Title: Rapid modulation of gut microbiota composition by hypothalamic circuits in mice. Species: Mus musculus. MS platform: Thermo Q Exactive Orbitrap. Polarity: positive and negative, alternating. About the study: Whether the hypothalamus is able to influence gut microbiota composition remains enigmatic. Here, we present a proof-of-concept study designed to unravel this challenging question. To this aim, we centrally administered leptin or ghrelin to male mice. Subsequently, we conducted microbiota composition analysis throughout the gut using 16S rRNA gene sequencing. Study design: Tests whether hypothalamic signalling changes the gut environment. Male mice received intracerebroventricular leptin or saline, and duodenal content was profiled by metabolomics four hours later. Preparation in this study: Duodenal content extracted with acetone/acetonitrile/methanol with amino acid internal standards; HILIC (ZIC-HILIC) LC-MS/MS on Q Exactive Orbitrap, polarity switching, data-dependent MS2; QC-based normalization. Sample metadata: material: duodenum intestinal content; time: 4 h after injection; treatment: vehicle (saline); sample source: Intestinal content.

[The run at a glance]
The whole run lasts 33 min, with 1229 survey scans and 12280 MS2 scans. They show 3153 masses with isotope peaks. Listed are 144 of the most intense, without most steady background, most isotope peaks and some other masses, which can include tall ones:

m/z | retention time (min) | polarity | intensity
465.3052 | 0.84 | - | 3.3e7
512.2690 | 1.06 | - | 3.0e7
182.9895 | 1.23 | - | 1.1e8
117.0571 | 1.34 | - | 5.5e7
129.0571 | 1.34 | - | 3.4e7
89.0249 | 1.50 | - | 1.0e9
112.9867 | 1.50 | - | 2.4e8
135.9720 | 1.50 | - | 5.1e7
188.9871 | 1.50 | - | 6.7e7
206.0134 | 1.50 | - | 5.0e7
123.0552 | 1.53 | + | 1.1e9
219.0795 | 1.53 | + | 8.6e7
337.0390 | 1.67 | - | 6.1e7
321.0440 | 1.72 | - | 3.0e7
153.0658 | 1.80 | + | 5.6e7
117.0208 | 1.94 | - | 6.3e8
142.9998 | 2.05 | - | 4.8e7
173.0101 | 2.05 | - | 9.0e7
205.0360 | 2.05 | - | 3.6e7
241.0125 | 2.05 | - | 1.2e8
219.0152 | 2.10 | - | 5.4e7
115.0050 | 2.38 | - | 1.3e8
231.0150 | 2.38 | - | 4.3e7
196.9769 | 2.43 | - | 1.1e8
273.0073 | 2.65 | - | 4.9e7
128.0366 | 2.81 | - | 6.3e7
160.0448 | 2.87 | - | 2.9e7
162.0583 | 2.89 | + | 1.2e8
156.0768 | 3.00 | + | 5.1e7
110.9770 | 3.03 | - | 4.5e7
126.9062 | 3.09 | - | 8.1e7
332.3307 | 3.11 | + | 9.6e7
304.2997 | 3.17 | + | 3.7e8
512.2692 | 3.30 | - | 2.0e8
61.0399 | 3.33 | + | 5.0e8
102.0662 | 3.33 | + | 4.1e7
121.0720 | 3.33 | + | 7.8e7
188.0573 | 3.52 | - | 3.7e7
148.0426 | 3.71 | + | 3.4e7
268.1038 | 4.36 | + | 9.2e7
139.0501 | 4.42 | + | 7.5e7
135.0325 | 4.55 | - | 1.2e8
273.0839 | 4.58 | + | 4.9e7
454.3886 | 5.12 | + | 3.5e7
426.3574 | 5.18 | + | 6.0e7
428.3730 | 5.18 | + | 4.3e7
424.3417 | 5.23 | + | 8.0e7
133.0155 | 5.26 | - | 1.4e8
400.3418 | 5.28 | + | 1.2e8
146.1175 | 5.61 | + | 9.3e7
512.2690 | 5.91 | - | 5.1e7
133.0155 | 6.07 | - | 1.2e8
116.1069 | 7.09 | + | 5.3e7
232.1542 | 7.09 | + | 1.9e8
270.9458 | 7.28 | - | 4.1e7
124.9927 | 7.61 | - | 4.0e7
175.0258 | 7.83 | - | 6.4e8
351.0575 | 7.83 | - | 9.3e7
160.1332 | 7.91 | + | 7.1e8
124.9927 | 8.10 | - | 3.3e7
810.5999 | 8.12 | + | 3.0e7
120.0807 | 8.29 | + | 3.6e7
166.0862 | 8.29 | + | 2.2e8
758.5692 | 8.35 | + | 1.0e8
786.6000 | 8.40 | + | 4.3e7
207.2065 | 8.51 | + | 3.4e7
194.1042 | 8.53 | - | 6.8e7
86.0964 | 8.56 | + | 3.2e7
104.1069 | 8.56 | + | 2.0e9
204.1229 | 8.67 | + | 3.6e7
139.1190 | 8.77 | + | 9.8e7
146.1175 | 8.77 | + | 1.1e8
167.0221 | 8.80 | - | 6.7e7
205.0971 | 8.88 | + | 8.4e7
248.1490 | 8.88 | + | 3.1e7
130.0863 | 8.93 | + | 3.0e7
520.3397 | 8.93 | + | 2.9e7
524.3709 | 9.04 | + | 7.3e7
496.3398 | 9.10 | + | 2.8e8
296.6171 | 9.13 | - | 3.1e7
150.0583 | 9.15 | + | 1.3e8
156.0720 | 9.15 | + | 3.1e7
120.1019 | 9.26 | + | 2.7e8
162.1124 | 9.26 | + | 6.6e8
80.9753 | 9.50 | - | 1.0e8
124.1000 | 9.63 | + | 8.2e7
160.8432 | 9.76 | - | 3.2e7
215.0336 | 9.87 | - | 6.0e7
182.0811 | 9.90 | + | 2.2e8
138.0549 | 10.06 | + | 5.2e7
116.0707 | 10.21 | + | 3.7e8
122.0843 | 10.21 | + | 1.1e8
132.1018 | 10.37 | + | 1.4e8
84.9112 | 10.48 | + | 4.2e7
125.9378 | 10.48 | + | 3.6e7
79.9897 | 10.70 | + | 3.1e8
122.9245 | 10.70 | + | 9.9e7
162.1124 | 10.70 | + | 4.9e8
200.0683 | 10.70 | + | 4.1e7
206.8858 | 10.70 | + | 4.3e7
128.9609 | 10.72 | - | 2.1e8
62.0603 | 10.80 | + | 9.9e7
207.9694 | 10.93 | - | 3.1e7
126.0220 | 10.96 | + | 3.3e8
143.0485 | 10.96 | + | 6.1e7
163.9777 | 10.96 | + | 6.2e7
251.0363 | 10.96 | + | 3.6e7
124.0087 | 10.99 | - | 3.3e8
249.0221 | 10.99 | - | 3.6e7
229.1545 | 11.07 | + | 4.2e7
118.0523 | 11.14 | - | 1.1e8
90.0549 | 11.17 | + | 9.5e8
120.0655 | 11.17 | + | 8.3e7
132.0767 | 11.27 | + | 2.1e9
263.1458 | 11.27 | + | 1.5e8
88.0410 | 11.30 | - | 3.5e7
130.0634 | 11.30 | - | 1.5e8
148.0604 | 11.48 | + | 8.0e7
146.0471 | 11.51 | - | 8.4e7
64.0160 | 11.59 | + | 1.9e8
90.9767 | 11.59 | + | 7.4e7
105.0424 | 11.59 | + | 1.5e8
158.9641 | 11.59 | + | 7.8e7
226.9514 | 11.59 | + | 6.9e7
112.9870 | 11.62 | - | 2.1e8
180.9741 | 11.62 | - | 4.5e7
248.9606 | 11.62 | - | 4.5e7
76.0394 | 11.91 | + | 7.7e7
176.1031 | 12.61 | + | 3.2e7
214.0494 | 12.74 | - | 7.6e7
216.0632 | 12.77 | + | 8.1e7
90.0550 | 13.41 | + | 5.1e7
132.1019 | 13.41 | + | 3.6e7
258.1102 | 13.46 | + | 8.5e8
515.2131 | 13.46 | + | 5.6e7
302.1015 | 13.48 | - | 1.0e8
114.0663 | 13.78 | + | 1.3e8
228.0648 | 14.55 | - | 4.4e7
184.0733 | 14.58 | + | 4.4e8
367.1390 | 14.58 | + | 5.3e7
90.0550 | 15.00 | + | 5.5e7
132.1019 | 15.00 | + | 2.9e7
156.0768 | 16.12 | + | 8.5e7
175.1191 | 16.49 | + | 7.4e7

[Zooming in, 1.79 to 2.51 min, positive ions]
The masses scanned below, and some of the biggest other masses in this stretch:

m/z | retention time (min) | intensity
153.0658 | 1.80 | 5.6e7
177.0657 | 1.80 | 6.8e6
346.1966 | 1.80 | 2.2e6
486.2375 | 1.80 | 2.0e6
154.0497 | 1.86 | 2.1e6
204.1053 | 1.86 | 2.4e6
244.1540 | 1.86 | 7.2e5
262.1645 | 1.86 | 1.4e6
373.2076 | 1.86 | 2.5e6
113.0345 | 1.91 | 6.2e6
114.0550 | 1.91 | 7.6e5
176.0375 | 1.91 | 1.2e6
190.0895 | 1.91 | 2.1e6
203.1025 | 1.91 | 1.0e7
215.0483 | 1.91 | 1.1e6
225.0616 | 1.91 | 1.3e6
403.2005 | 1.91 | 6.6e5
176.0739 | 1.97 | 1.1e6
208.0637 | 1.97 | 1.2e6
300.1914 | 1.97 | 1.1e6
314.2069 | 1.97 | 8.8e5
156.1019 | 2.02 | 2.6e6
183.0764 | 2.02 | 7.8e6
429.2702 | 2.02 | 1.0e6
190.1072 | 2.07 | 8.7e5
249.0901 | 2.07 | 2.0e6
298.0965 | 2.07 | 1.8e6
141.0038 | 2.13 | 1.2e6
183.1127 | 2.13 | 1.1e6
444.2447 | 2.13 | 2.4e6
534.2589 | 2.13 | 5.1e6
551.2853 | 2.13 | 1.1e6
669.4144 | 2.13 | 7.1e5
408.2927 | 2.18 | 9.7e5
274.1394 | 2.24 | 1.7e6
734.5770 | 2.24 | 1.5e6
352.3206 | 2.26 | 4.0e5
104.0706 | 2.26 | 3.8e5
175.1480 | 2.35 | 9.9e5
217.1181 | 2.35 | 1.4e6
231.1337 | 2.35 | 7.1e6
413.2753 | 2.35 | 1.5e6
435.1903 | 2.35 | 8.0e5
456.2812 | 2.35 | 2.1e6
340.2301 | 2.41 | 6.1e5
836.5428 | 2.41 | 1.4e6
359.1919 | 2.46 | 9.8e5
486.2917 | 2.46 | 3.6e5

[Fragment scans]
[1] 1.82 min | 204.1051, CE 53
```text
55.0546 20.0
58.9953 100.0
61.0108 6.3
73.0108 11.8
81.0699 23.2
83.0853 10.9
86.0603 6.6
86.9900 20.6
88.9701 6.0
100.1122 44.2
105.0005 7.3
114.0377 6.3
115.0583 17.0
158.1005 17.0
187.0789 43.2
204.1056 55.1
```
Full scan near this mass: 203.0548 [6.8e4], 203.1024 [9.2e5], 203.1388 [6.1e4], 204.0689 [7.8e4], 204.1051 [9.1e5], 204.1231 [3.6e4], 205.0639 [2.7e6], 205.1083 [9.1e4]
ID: Ion formula C9H18NO2S+; adduct and structure open. Class: Carboxylic acids and derivatives.
Peaks:
- 55.0546 = C4H7+
- 58.9953 = C2H3S+
- 61.0108 = C2H5S+
- 73.0108 = C3H5S+
- 81.0699 = C6H9+
- 83.0853 = C6H11+
- 86.0603 = C4H8NO+
- 86.9900 = C3H3OS+
- 88.9701 = C2HO2S+
- 100.1122 = C6H14N+
- 105.0005 = C3H5O2S+
- 114.0377 = C5H8NS+
- 115.0583 = C6H11S+
- 158.1005 = C8H16NS+
- 187.0789 = C9H15O2S+
- 204.1056 = precursor

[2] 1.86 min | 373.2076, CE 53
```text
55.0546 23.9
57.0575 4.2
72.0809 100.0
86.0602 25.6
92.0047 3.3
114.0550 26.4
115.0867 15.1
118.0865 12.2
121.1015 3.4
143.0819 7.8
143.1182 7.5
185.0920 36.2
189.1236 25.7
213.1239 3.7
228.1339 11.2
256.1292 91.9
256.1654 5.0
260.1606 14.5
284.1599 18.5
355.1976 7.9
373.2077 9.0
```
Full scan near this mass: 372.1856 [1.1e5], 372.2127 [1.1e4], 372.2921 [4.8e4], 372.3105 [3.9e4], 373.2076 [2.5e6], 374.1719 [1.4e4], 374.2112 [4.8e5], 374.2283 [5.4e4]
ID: C16H29N4O6+; most likely C16H28N4O6 as [M+H]+. No structure assigned.
Peaks:
- 55.0546 = C4H7+
- 72.0809 = C4H10N+
- 86.0602 = C4H8NO+
- 114.0550 = C5H8NO2+
- 115.0867 = C5H11N2O+
- 118.0865 = C5H12NO2+
- 143.0819 = C6H11N2O2+
- 143.1182 = C7H15N2O+
- 185.0920 = C8H13N2O3+
- 189.1236 = C8H17N2O3+
- 228.1339 = C10H18N3O3+
- 256.1292 = C11H18N3O4+
- 256.1654 = C12H22N3O3+
- 260.1606 = C11H22N3O4+
- 284.1599 = C13H22N3O4+
- 355.1976 = C16H27N4O5+
- 373.2077 = precursor
Ranked candidates for C16H28N4O6 [M+H]+:
- CC(=O)NC(C)C(=O)NC(C)C(=O)NC(C)C(=O)NC(C(=O)O)C(C)C (in silico) (17%)
- CC(=O)NC(C)C(=O)NC(C)C(=O)NC(C(=O)NC(C)C(=O)O)C(C)C (4%)
- not listed (79%)

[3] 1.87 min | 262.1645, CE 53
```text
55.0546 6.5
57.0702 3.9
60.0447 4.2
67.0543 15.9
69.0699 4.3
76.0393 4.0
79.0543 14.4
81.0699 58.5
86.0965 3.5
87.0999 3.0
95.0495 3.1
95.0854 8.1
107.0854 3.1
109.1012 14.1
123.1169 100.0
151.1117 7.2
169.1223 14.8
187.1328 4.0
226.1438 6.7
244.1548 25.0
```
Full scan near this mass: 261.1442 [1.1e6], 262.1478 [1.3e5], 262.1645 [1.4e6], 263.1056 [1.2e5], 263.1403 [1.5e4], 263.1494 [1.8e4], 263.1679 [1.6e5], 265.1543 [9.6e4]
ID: C12H24NO5+; most likely C12H23NO5 as [M+H]+. No structure assigned. Class: Carboxylic acids and derivatives.
Peaks:
- 55.0546 = C4H7+
- 60.0447 = C2H6NO+
- 67.0543 = C5H7+
- 69.0699 = C5H9+
- 79.0543 = C6H7+
- 81.0699 = C6H9+
- 95.0854 = C7H11+
- 109.1012 = C8H13+
- 123.1169 = C9H15+
- 151.1117 = C10H15O+
- 169.1223 = C10H17O2+
- 226.1438 = C12H20NO3+
- 244.1548 = C12H22NO4+

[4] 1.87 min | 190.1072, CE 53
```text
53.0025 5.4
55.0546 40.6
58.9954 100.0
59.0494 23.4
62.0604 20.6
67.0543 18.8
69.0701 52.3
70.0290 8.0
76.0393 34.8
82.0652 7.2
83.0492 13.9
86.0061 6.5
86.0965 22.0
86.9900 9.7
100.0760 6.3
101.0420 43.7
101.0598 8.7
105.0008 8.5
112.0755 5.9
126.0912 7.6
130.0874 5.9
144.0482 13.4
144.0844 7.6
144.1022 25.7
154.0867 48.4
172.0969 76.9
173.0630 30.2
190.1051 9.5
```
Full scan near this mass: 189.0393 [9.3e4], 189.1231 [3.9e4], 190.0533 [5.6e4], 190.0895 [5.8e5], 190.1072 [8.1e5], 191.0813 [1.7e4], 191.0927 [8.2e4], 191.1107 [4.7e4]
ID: Ion formula C8H16NO4+; adduct and structure open.
Peaks:
- 53.0025 = C3HO+
- 55.0546 = C4H7+
- 59.0494 = C3H7O+
- 62.0604 = C2H8NO+
- 67.0543 = C5H7+
- 69.0701 = C5H9+
- 70.0290 = C3H4NO+
- 76.0393 = C2H6NO2+
- 82.0652 = C5H8N+
- 83.0492 = C5H7O+
- 86.0965 = C5H12N+
- 100.0760 = C5H10NO+
- 101.0598 = C5H9O2+
- 112.0755 = C6H10NO+
- 126.0912 = C7H12NO+
- 144.1022 = C7H14NO2+
- 154.0867 = C8H12NO2+
- 172.0969 = C8H14NO3+

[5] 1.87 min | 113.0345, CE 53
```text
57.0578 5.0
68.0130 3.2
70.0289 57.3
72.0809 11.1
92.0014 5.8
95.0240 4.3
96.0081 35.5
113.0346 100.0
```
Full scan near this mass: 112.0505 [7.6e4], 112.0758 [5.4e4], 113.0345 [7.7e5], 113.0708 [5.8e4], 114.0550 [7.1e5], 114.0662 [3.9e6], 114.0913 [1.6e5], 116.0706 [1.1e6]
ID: Ion formula C4H5N2O2+; adduct and structure open. Class: Diazines.
Peaks:
- 68.0130 = C3H2NO+
- 70.0289 = C3H4NO+
- 95.0240 = C4H3N2O+
- 96.0081 = C4H2NO2+
- 113.0346 = precursor

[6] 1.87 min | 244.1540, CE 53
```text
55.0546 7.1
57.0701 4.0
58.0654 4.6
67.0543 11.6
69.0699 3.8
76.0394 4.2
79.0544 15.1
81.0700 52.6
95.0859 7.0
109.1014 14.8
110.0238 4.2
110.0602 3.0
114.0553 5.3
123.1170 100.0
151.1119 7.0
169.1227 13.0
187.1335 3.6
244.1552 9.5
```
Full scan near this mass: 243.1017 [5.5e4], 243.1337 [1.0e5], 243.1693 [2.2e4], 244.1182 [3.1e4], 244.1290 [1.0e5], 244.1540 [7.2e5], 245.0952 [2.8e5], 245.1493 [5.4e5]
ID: Appears at about the same time as scan 3, and together they fit one molecule, C12H23NO5, as [M+H]+ there and [M+H-H2O]+ here. So this ion is probably C12H22NO4+.
Peaks:
- 55.0546 = C4H7+
- 58.0654 = C3H8N+
- 67.0543 = C5H7+
- 76.0394 = C2H6NO2+
- 79.0544 = C6H7+
- 81.0700 = C6H9+
- 95.0859 = C7H11+
- 109.1014 = C8H13+
- 110.0238 = C5H4NO2+
- 114.0553 = C5H8NO2+
- 123.1170 = C9H15+
- 151.1119 = C10H15O+
- 169.1227 = C10H17O2+
- 244.1552 = precursor

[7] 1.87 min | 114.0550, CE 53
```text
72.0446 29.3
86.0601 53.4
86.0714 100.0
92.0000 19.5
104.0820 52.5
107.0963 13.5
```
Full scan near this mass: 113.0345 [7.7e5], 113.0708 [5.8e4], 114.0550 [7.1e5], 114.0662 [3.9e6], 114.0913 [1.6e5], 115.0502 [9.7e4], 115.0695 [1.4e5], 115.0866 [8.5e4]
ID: Appears at about the same time as scan 2, which has this ion among its fragments, so it may be a piece formed before the scan. Without that clue: C5H8NO2+; most likely C5H7NO2 as [M+H]+. No structure assigned. The spectrum may be mixed.

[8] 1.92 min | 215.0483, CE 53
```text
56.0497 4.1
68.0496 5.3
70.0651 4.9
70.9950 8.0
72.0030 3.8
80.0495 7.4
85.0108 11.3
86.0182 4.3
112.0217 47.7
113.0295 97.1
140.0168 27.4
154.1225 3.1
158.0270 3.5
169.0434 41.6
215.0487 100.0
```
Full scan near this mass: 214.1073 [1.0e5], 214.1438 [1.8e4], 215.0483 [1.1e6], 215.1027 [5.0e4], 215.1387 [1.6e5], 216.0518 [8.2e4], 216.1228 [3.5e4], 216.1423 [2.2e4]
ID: Likely 2-[[2-(4-methyl-1,3-thiazol-5-yl)acetyl]amino]acetic acid, Cc1ncsc1CC(=O)NCC(=O)O (C8H10N2O3S, [M+H]+). Class: Carboxylic acids and derivatives.
Peaks:
- 56.0497 = C3H6N+
- 68.0496 = C4H6N+
- 70.0651 = C4H8N+
- 70.9950 = C3H3S+
- 80.0495 = C5H6N+
- 85.0108 = C4H5S+
- 112.0217 = C5H6NS+ (piece *Cc1scnc1C)
- 140.0168 = C6H6NOS+ (piece *C(=O)Cc1scnc1C)
- 169.0434 = C7H9N2OS+
- 215.0487 = precursor
Ranked candidates for C8H10N2O3S [M+H]+:
- 2-[[2-(4-methyl-1,3-thiazol-5-yl)acetyl]amino]acetic acid, Cc1ncsc1CC(=O)NCC(=O)O (72%)
- not listed (28%)

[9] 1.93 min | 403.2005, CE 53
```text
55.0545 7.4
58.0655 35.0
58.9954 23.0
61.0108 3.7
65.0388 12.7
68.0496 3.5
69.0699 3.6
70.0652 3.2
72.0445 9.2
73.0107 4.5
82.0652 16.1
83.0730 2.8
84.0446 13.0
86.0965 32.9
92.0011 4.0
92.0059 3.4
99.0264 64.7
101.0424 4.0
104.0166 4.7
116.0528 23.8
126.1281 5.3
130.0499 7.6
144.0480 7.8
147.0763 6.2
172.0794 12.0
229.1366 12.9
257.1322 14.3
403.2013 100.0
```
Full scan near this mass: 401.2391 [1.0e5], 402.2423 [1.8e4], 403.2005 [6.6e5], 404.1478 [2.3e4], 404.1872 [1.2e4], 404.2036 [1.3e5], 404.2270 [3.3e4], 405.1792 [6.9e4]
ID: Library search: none. Ranked ion formulas (unconfirmed): C17H31N4O5S+ 0.38. Fragments with one fitting formula: 147.0763 C5H11N2O3+, 130.0499 C5H8NO3+, 126.1281 C8H16N+, 86.0965 C5H12N+, 84.0446 C4H6NO+, 82.0652 C5H8N+, 72.0445 C3H6NO+, 69.0699 C5H9+, 68.0496 C4H6N+, 65.0388 C5H5+, 58.0655 C3H8N+, 55.0545 C4H7+. Possible markers: 86.0965 (leucine or isoleucine immonium), 84.0446 (glutamate or glutamine fragment).

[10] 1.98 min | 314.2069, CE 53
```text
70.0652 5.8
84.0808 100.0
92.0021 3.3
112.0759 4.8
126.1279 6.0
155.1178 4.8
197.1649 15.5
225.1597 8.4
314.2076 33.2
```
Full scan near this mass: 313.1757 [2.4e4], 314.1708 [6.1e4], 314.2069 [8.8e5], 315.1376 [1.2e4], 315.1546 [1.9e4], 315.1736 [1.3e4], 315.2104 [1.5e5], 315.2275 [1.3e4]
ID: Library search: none. Ranked ion formulas (unconfirmed): C15H28N3O4+ 0.21. Fragments with one fitting formula: 126.1279 C8H16N+, 84.0808 C5H10N+, 70.0652 C4H8N+. Possible markers: 84.0808 (lysine or pipecolate immonium).

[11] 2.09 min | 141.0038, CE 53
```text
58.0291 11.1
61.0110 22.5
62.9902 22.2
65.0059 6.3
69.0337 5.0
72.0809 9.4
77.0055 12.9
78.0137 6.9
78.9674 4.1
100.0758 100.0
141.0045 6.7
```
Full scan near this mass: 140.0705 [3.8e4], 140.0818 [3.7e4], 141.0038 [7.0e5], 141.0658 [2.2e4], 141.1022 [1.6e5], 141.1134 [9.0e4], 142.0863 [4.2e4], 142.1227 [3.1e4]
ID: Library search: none. No formula scored well.

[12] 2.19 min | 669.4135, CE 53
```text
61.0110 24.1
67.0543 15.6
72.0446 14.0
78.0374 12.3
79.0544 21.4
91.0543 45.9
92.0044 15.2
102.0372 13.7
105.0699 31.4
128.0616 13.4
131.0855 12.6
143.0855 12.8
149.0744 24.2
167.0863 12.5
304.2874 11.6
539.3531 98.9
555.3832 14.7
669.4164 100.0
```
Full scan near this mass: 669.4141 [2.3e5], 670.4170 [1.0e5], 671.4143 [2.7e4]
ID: C35H61N2O8S+; most likely C35H60N2O8S as [M+H]+. No structure assigned.
Peaks:
- 61.0110 = C2H5S+
- 67.0543 = C5H7+
- 72.0446 = C3H6NO+
- 78.0374 = C2H8NS+
- 79.0544 = C6H7+
- 91.0543 = C7H7+
- 102.0372 = C4H8NS+
- 105.0699 = C8H9+
- 128.0616 = C10H8+•
- 131.0855 = C10H11+
- 143.0855 = C11H11+
- 149.0744 = C5H13N2OS+
- 167.0863 = C13H11+
- 304.2874 = C20H36N2+•
- 539.3531 = C29H51N2O5S+
- 555.3832 = C30H55N2O5S+
- 669.4164 = precursor
Ranked candidates for C35H60N2O8S [M+H]+:
- CC(CCC(=O)SCCNC(=O)CCNC(=O)C(O)C(C)(C)CO)C1CCC2C3C(O)CC4CC(O)CCC4(C)C3CC(O)C12C (in silico) (17%)
- not listed (83%)

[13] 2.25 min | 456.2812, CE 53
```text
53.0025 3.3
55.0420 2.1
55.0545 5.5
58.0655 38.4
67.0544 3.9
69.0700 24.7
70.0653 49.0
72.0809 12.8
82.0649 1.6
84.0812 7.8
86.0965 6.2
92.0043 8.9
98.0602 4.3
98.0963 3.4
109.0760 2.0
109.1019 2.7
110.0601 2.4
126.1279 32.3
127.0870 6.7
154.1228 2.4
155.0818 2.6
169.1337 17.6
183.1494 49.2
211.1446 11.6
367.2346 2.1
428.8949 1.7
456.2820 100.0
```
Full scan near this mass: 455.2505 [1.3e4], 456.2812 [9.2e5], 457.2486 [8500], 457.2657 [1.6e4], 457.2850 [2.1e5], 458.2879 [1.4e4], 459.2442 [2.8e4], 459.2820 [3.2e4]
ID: Best ion formula, uncertain: C21H38N5O6+. The call may need more than this one scan.
Peaks:
- 53.0025 = C3HO+
- 55.0545 = C4H7+
- 58.0655 = C3H8N+
- 67.0544 = C5H7+
- 69.0700 = C5H9+
- 70.0653 = C4H8N+
- 72.0809 = C4H10N+
- 84.0812 = C5H10N+
- 86.0965 = C5H12N+
- 98.0602 = C5H8NO+
- 98.0963 = C6H12N+
- 109.0760 = C6H9N2+
- 109.1019 = C8H13+
- 110.0601 = C6H8NO+
- 126.1279 = C8H16N+
- 127.0870 = C6H11N2O+
- 154.1228 = C9H16NO+
- 155.0818 = C7H11N2O2+
- 169.1337 = C9H17N2O+
- 183.1494 = C10H19N2O+
- 211.1446 = C11H19N2O2+
- 367.2346 = C18H31N4O4+
- 456.2820 = precursor

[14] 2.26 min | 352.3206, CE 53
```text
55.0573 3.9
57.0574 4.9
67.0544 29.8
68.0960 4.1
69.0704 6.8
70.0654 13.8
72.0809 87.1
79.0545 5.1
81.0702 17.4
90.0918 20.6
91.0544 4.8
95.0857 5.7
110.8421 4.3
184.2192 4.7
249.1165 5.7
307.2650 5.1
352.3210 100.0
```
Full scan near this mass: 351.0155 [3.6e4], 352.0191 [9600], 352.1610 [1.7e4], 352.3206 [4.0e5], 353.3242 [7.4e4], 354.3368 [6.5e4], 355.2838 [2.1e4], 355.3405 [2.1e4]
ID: [M+H]+ of C22H41NO2; a weak lead is 2-(dimethylamino)ethyl (9Z,12Z)-octadeca-9,12-dienoate, CCCCCC=CCC=CCCCCCCCC(=O)OCCN(C)C or something close to it. Class: Fatty Acyls.
Peaks:
- 67.0544 = C5H7+
- 69.0704 = C5H9+
- 70.0654 = C4H8N+
- 72.0809 = C4H10N+
- 79.0545 = C6H7+
- 81.0702 = C6H9+
- 90.0918 = C4H12NO+
- 91.0544 = C7H7+
- 95.0857 = C7H11+
- 352.3210 = precursor

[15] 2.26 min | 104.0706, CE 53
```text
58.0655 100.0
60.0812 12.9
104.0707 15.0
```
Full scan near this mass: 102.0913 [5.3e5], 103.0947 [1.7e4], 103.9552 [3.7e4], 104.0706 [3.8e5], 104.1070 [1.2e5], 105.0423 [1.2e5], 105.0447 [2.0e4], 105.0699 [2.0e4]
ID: C4H10NO2+; most likely C4H9NO2 as [M+H]+. No structure assigned. Class: Carboxylic acids and derivatives.
Peaks:
- 58.0655 = C3H8N+
- 60.0812 = C3H10N+
- 104.0707 = precursor
Ranked candidates for C4H9NO2 [M+H]+:
- Dimethylglycine, CN(C)CC(=O)O (27%)
- N-Ethylglycine, CCNCC(=O)O (6%)
- 3-amino-1-hydroxybutan-2-one, CC(N)C(=O)CO (4%)
- not listed (63%)

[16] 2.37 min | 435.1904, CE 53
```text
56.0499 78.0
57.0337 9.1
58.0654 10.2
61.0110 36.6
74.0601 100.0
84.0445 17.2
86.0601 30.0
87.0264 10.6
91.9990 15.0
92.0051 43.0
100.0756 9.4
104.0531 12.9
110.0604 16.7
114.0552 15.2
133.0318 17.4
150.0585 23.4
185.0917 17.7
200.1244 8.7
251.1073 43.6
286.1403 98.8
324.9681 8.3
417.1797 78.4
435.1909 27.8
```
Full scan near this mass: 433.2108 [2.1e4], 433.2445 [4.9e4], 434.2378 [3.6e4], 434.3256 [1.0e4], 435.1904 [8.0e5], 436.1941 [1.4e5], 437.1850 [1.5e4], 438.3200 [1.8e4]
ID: C17H31N4O7S+; most likely C17H30N4O7S as [M+H]+. No structure assigned. Class: Carboxylic acids and derivatives.
Peaks:
- 56.0499 = C3H6N+
- 57.0337 = C3H5O+
- 58.0654 = C3H8N+
- 61.0110 = C2H5S+
- 74.0601 = C3H8NO+
- 84.0445 = C4H6NO+
- 86.0601 = C4H8NO+
- 87.0264 = C4H7S+
- 100.0756 = C5H10NO+
- 104.0531 = C4H10NS+
- 110.0604 = C6H8NO+
- 114.0552 = C5H8NO2+
- 133.0318 = C5H9O2S+
- 150.0585 = C5H12NO2S+
- 185.0917 = C8H13N2O3+
- 286.1403 = C12H20N3O5+
- 417.1797 = C17H29N4O6S+
- 435.1909 = precursor

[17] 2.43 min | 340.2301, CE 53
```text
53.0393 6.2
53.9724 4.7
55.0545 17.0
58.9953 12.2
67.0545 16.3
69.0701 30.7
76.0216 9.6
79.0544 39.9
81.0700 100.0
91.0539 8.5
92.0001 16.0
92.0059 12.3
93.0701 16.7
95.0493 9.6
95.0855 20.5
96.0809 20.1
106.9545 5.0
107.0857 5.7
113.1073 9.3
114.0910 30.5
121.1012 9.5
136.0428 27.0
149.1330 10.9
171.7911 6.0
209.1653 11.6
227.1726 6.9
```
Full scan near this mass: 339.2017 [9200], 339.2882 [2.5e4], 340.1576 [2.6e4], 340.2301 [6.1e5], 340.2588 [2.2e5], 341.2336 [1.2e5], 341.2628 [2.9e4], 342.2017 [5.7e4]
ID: [M+H]+ of C19H33NO2S; best candidate, uncertain: S-[(2E,6E)-farnesyl]-cysteine methyl ester, COC(=O)C(N)CSCC=C(C)CCC=C(C)CCC=C(C)C.
Peaks:
- 53.0393 = C4H5+
- 55.0545 = C4H7+
- 58.9953 = C2H3S+
- 67.0545 = C5H7+
- 69.0701 = C5H9+
- 76.0216 = C2H6NS+
- 79.0544 = C6H7+
- 81.0700 = C6H9+
- 91.0539 = C7H7+
- 93.0701 = C7H9+
- 95.0493 = C6H7O+
- 95.0855 = C7H11+
- 96.0809 = C6H10N+
- 107.0857 = C8H11+
- 114.0910 = C6H12NO+
- 121.1012 = C9H13+
- 136.0428 = C4H10NO2S+
- 149.1330 = C11H17+
Ranked candidates for C19H33NO2S [M+H]+:
- S-[(2E,6E)-farnesyl]-cysteine methyl ester, COC(=O)C(N)CSCC=C(C)CCC=C(C)CCC=C(C)C (62%)
- COC(=O)C(CS)NCC=C(C)CCC=C(C)CCC=C(C)C (5%)
- not listed (33%)

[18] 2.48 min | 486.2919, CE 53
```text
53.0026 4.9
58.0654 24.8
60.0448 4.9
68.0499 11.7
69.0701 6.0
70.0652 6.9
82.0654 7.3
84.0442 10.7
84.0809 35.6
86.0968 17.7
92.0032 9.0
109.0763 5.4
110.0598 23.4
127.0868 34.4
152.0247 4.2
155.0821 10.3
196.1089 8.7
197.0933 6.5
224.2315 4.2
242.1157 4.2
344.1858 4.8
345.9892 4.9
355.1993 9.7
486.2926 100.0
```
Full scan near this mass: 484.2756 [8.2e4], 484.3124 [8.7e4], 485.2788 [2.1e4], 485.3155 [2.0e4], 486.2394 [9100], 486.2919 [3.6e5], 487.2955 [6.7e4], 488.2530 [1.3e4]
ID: C22H40N5O7+; most likely C22H39N5O7 as [M+H]+. No structure assigned. The call may need more than this one scan.
Peaks:
- 53.0026 = C3HO+
- 58.0654 = C3H8N+
- 60.0448 = C2H6NO+
- 68.0499 = C4H6N+
- 69.0701 = C5H9+
- 70.0652 = C4H8N+
- 82.0654 = C5H8N+
- 84.0442 = C4H6NO+
- 84.0809 = C5H10N+
- 86.0968 = C5H12N+
- 109.0763 = C6H9N2+
- 110.0598 = C6H8NO+
- 127.0868 = C6H11N2O+
- 155.0821 = C7H11N2O2+
- 196.1089 = C9H14N3O2+
- 344.1858 = C20H26NO4+
- 355.1993 = C18H29NO6+•
- 486.2926 = precursor

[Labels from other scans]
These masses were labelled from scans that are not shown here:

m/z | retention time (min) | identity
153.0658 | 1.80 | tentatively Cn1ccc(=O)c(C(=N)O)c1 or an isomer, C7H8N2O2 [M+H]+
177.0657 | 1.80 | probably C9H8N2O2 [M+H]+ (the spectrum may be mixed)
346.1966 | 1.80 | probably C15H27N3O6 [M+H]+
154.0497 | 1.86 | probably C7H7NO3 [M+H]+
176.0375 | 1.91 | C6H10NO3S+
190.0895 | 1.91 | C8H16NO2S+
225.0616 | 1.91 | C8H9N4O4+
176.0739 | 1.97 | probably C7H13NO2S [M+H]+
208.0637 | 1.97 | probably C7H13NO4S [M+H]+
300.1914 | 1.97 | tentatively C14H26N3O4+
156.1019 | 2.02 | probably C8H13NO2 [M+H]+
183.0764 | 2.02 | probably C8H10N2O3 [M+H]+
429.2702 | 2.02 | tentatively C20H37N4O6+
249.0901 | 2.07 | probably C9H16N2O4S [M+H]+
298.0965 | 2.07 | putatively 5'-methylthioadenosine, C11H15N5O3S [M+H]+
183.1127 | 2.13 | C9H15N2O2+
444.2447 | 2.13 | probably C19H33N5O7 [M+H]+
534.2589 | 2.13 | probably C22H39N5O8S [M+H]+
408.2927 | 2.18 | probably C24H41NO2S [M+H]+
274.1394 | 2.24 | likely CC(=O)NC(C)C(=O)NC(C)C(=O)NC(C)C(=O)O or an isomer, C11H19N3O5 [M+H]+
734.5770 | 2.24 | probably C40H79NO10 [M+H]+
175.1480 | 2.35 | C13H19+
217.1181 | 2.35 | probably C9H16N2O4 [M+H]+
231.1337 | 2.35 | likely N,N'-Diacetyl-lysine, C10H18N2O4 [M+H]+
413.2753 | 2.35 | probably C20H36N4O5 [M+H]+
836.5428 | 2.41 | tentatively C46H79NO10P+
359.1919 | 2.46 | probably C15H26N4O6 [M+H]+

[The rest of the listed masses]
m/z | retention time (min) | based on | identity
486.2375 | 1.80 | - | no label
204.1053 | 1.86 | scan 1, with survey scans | probably an isotope peak of 203.1025, and not the ion that its scan alone suggests
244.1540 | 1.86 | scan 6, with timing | probably [M+H-H2O]+ of the molecule that gives 262.1645 (C12H23NO5)
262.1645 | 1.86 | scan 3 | probably C12H23NO5 [M+H]+
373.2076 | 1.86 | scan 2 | probably C16H28N4O6 [M+H]+
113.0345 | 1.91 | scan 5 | C4H5N2O2+
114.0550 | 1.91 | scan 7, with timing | C5H8NO2+, probably an in-source fragment of the molecule that gives 373.2076 (C16H28N4O6)
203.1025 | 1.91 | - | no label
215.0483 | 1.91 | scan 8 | likely 2-[[2-(4-methyl-1,3-thiazol-5-yl)acetyl]amino]acetic acid, C8H10N2O3S [M+H]+
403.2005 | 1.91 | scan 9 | no label
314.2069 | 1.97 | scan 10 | no label
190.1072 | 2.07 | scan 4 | C8H16NO4+
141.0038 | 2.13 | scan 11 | no label
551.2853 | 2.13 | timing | probably [M+NH4]+ of the molecule that gives 534.2589 (C22H39N5O8S)
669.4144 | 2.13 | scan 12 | probably C35H60N2O8S [M+H]+
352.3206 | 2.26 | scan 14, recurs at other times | tentatively 2-(dimethylamino)ethyl (9Z,12Z)-octadeca-9,12-dienoate or an isomer, C22H41NO2 [M+H]+ (perhaps background, or a peak's tail)
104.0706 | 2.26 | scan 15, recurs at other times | probably C4H9NO2 [M+H]+ (perhaps background, or a peak's tail)
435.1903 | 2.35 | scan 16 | probably C17H30N4O7S [M+H]+
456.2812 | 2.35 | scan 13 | tentatively C21H38N5O6+
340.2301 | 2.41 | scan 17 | tentatively S-[(2E,6E)-farnesyl]-cysteine methyl ester, C19H33NO2S [M+H]+
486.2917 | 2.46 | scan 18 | probably C22H39N5O7 [M+H]+

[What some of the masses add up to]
- At 1.86 min, 2 masses probably come from one molecule, C16H28N4O6: 373.2076 [M+H]+ and 114.0550 fragment.
- At 1.86 min, 2 masses probably come from one molecule, C12H23NO5: 262.1645 [M+H]+ and 244.1540 [M+H-H2O]+.
- At 2.13 min, 2 masses probably come from one molecule, C22H39N5O8S: 534.2589 [M+H]+ and 551.2853 [M+NH4]+.